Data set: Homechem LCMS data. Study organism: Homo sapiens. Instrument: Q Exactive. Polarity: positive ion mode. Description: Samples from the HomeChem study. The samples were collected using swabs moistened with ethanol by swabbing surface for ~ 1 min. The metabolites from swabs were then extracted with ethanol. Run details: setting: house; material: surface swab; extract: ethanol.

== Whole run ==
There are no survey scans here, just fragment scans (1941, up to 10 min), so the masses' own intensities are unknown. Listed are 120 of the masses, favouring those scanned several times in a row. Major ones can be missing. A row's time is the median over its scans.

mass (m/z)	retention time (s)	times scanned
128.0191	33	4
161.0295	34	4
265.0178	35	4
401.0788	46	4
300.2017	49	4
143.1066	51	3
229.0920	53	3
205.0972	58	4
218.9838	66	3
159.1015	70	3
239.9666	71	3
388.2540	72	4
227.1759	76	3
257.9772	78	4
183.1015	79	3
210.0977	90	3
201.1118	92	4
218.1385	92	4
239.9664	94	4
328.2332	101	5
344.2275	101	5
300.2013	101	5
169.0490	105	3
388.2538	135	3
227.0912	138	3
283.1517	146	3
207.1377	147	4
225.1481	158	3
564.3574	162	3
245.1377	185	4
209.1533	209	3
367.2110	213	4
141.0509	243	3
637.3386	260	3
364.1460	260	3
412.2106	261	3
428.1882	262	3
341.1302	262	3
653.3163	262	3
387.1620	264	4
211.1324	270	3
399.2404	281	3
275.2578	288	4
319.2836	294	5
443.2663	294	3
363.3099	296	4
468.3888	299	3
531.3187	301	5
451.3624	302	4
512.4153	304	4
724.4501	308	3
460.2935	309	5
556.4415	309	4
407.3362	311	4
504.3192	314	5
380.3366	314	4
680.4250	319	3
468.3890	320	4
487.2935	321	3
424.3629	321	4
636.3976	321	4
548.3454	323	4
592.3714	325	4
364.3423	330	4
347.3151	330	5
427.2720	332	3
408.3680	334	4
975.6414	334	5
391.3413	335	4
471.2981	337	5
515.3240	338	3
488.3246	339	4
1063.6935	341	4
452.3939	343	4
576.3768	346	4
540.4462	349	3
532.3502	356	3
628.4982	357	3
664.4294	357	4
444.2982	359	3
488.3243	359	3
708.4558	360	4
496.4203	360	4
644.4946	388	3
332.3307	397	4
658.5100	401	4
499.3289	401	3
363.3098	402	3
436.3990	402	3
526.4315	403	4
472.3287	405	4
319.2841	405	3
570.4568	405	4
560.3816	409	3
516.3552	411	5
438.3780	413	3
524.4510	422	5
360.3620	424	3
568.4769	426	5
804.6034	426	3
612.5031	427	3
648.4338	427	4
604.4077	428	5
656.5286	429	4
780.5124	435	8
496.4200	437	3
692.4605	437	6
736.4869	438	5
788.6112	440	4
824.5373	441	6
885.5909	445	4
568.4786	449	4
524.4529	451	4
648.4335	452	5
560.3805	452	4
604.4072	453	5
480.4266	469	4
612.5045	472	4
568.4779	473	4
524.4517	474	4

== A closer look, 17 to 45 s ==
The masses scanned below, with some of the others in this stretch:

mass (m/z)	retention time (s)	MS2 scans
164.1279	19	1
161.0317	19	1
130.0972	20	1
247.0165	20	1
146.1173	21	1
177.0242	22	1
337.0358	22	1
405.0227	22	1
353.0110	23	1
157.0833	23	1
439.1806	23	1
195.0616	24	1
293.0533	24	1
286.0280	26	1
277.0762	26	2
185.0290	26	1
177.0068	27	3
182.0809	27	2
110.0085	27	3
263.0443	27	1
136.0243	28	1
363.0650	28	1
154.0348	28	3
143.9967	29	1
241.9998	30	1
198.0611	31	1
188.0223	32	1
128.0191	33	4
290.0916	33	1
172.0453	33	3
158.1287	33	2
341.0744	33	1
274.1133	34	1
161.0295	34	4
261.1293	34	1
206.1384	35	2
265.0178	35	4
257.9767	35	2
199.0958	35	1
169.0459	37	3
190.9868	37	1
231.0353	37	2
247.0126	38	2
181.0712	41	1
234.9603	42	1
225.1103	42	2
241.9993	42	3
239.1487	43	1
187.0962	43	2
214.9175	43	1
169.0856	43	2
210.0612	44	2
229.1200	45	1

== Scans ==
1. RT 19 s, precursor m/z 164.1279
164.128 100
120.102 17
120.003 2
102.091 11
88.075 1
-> C7H18NO3+; most likely C7H17NO3 as [M+H]+. No structure assigned. Confidence 0.95. Likely class: Organonitrogen compounds.
Peaks: 88.075 C4H10NO+ (C3H8O2 lost); 102.091 C5H12NO+ (C2H6O2 lost); 120.102 C5H14NO2+ (C2H4O lost); 164.128 C7H18NO3+ precursor

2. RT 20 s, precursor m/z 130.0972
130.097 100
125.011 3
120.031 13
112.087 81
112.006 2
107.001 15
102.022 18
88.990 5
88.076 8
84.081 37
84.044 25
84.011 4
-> The ion is C5H12N3O+. Confidence 1.00.
Structure candidates for C5H11N3O [M+H]+, most likely first: 4-guanidinobutanal, N=C(N)NCCCC=O 0.25; 2-hydroxypyrrolidine-1-carboximidamide, N=C(N)N1CCCC1O 0.09; CN1C(N)=NCCC1O (in silico) 0.04; 2-(4,5-dihydro-1H-imidazol-2-ylamino)ethanol, OCCNC1=NCCN1 0.04; 2-(2-amino-4,5-dihydroimidazol-1-yl)ethanol, NC1=NCCN1CCO 0.04; none of these 0.54
Peaks: 84.044 C4H6NO+ (CH6N2 lost); 88.076 C4H10NO+ (CH2N2 lost); 112.087 C5H10N3+ (H2O lost); 130.097 C5H12N3O+ precursor

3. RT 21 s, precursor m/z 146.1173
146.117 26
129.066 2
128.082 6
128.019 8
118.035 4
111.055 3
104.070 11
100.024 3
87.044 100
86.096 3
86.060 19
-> The ion is C7H16NO2+. Confidence 1.00.
Peaks: 86.060 C4H8NO+ (C3H8O lost); 87.044 C4H7O2+ (C3H9N lost); 104.070 C4H10NO2+ (C3H6 lost); 146.117 C7H16NO2+ precursor

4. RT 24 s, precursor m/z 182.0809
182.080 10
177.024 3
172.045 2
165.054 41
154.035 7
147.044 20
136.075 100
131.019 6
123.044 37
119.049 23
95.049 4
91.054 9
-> C9H11NO3, seen as [M+H]+. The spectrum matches Tyrosine, NC(Cc1ccc(O)cc1)C(=O)O (MSI level 2). Compound class: Carboxylic acids and derivatives.
Peaks: 91.054 C7H7+ (C2H5NO3 lost); 95.049 C6H7O+ (C3H5NO2 lost); 119.049 C8H7O+ (CH5NO2 lost); 123.044 C7H7O2+ (C2H5NO lost); 136.075 C8H10NO+ (CH2O2 lost); 147.044 C9H7O2+ (H2O + NH3 lost); 165.054 C9H9O3+ (NH3 lost); 182.080 C9H12NO3+ precursor

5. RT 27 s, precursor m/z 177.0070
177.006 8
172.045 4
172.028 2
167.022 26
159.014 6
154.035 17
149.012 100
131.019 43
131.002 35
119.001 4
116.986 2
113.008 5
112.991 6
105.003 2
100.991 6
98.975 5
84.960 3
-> Reads as metal adduct ion. A better scan would help confirm this. Confidence 0.95.

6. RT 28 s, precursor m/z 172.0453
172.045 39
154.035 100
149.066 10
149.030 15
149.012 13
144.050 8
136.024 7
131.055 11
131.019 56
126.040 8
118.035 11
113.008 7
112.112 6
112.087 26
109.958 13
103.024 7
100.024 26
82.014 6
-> Reads as magnesium adduct ion (MgC5H10NO4+). Confidence 0.59.

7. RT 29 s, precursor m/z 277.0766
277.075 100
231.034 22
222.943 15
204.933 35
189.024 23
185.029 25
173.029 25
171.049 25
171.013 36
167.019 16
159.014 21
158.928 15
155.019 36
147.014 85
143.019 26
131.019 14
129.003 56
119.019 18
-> Losses from the precursor: C2H6O to 231.034, C6H10O4 to 131.019.

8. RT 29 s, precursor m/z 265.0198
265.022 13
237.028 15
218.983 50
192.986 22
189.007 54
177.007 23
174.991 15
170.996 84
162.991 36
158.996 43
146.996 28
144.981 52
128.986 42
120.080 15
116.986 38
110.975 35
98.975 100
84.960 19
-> Reads as calcium adduct ion (CaC11H13O3S+). Confidence 0.60.

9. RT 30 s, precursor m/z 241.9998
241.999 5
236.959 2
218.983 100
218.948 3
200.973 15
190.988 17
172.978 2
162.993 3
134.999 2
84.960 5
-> Reads as inorganic or metal-containing ion. Confidence 0.80.

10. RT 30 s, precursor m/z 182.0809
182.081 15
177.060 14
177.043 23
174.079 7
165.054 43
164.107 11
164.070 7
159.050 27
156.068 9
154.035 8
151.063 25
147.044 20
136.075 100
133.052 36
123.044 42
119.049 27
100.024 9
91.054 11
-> [M+H]+ of C9H11NO3; best candidate, uncertain: Tyrosine, NC(Cc1ccc(O)cc1)C(=O)O. Confidence 0.57.
Structure candidates for C9H11NO3 [M+H]+, most likely first: Tyrosine, NC(Cc1ccc(O)cc1)C(=O)O 0.57; o-Tyrosine, NC(Cc1ccccc1O)C(=O)O 0.09; 3-Hydroxyphenylalanine, NC(Cc1cccc(O)c1)C(=O)O 0.04; none of these 0.30
Peaks: 91.054 C7H7+ (C2H5NO3 lost); 119.049 C8H7O+ (CH5NO2 lost); 123.044 C7H7O2+ (C2H5NO lost); 133.052 C8H7NO+•; 136.075 C8H10NO+ (CH2O2 lost); 147.044 C9H7O2+ (H2O + NH3 lost); 151.063 C8H9NO2+•; 164.070 C9H10NO2+ (H2O lost); 165.054 C9H9O3+ (NH3 lost); 182.081 C9H12NO3+ precursor

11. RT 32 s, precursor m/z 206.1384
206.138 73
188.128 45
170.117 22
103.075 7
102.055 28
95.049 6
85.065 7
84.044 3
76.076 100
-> Dexpanthenol, C9H19NO4, [M+H]+, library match (level 2). SMILES C(CCO)NC(=O)C(O)C(C)(C)CO Stereochemistry is not determined. Class: Lipids and lipid-like molecules / Fatty Acyls.
Peaks: 76.076 C3H10NO+; 84.044 C4H6NO+; 85.065 C5H9O+; 95.049 C6H7O+; 102.055 C4H8NO2+ (piece *C(=O)NCCCO); 103.075 C5H11O2+ (piece *C(O)C(C)(C)CO); 170.117 C9H16NO2+ (2 H2O lost); 188.128 C9H18NO3+ (H2O lost); 206.138 C9H20NO4+ precursor

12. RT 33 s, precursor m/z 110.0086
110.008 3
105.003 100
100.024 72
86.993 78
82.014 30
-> Reads as magnesium adduct ion (MgC3H4NO2+). Confidence 0.96.

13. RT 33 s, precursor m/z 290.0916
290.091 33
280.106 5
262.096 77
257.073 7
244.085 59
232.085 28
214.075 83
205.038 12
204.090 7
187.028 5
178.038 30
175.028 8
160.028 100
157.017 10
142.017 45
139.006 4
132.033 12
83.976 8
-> Reads as metal adduct ion. Confidence 0.71.

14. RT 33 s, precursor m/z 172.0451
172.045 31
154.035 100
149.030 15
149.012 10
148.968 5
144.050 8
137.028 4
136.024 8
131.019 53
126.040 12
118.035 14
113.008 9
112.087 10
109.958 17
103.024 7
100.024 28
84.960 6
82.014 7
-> Reads as magnesium adduct ion (MgC5H10NO4+). Confidence 0.59.

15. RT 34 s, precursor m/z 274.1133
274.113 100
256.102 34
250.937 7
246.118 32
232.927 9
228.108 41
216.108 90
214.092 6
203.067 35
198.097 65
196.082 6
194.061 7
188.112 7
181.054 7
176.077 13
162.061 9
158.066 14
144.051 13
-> Losses from the precursor: H2O to 256.102, CO to 246.118, CH2O2 to 228.108.

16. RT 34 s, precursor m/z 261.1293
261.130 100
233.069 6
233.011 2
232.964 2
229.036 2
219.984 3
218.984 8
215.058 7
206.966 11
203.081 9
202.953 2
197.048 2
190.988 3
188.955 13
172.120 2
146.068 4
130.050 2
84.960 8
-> Reads as calcium adduct ion (CaC10H25N2OS+). Confidence 0.54.

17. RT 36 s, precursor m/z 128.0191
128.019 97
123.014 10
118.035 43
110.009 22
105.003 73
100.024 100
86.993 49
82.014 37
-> Reads as magnesium adduct ion (MgC3H6NO3+). Confidence 0.73.

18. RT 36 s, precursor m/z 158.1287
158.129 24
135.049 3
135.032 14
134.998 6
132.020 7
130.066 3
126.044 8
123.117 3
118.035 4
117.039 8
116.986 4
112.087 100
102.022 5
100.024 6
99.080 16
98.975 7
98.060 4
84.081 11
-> The ion is C7H16N3O+. A better scan would help confirm this. Confidence 0.96.
Peaks: 84.081 C5H10N+ (C2H6N2O lost); 99.080 C6H11O+ (CH5N3 lost); 112.087 C5H10N3+ (C2H6O lost); 158.129 C7H16N3O+ precursor

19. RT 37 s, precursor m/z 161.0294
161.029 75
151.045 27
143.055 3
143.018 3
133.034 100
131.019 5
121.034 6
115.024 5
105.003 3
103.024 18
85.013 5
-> Reads as magnesium adduct ion (MgC4H9O5+). Confidence 0.94.

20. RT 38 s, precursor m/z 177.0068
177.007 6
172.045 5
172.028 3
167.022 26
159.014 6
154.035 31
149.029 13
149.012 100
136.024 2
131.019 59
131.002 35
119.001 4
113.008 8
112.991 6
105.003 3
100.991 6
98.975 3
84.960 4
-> Losses from the precursor: CO to 149.012, CH2O2 to 131.002.

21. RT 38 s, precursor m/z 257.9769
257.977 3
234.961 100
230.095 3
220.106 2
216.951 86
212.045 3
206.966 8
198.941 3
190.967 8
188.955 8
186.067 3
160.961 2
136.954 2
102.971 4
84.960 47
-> Reads as inorganic or metal-containing ion. Confidence 0.80.

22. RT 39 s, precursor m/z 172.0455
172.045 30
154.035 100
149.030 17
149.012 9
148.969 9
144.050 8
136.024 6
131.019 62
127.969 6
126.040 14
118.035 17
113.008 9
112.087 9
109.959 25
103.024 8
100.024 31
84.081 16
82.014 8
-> Reads as magnesium adduct ion (MgC5H10NO4+). Confidence 0.59.

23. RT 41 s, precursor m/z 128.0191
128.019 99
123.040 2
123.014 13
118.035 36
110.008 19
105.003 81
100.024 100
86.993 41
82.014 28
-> Reads as magnesium adduct ion (MgC3H6NO3+). Confidence 0.73.

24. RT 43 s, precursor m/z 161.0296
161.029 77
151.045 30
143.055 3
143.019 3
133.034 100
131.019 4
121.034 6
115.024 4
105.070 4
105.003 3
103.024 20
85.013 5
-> Reads as magnesium adduct ion (MgC4H9O5+). A better scan would help confirm this. Confidence 0.91.

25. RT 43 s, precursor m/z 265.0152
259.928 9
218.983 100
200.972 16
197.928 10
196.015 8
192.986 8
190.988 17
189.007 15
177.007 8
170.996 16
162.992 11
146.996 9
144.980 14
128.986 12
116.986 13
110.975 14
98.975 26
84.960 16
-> Unknown.

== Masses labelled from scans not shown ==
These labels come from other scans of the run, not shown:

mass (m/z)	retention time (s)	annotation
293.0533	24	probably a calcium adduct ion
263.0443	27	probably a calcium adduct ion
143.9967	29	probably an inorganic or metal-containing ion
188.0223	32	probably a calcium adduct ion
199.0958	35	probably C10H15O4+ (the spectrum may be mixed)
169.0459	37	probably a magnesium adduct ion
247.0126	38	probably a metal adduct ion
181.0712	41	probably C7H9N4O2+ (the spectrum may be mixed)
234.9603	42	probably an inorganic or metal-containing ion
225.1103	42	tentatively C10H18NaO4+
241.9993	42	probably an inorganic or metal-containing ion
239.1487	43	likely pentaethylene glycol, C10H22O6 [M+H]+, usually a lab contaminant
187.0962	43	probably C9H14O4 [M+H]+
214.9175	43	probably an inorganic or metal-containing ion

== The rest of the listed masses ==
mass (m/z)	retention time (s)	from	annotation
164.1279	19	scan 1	probably C7H17NO3 [M+H]+
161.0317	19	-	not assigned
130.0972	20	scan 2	C5H12N3O+
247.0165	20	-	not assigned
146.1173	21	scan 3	C7H16NO2+
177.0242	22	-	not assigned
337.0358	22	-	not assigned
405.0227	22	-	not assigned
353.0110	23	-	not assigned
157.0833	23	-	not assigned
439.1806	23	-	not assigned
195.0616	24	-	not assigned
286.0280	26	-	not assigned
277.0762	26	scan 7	not assigned
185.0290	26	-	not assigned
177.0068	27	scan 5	probably a metal adduct ion
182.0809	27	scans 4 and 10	putatively Tyrosine, C9H11NO3 [M+H]+
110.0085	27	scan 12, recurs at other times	probably a magnesium adduct ion (perhaps background, or a peak's tail)
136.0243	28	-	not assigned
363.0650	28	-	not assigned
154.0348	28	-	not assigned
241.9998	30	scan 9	probably an inorganic or metal-containing ion
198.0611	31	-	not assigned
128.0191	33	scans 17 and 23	probably a magnesium adduct ion
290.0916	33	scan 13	probably a metal adduct ion
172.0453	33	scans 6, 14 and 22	probably a magnesium adduct ion
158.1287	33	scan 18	probably C7H16N3O+
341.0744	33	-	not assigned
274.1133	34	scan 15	not assigned
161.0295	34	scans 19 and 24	probably a magnesium adduct ion
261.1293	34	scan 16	probably a calcium adduct ion
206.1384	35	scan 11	putatively Dexpanthenol, C9H19NO4 [M+H]+
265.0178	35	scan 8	probably a calcium adduct ion
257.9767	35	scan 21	probably an inorganic or metal-containing ion
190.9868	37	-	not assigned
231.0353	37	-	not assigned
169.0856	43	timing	probably [M+H-H2O]+ of the molecule that gives 187.0962 (C9H14O4)
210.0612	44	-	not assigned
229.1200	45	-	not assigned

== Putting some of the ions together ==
- At 43 s, 2 masses probably come from one molecule, C9H14O4: 187.0962 [M+H]+ and 169.0856 [M+H-H2O]+.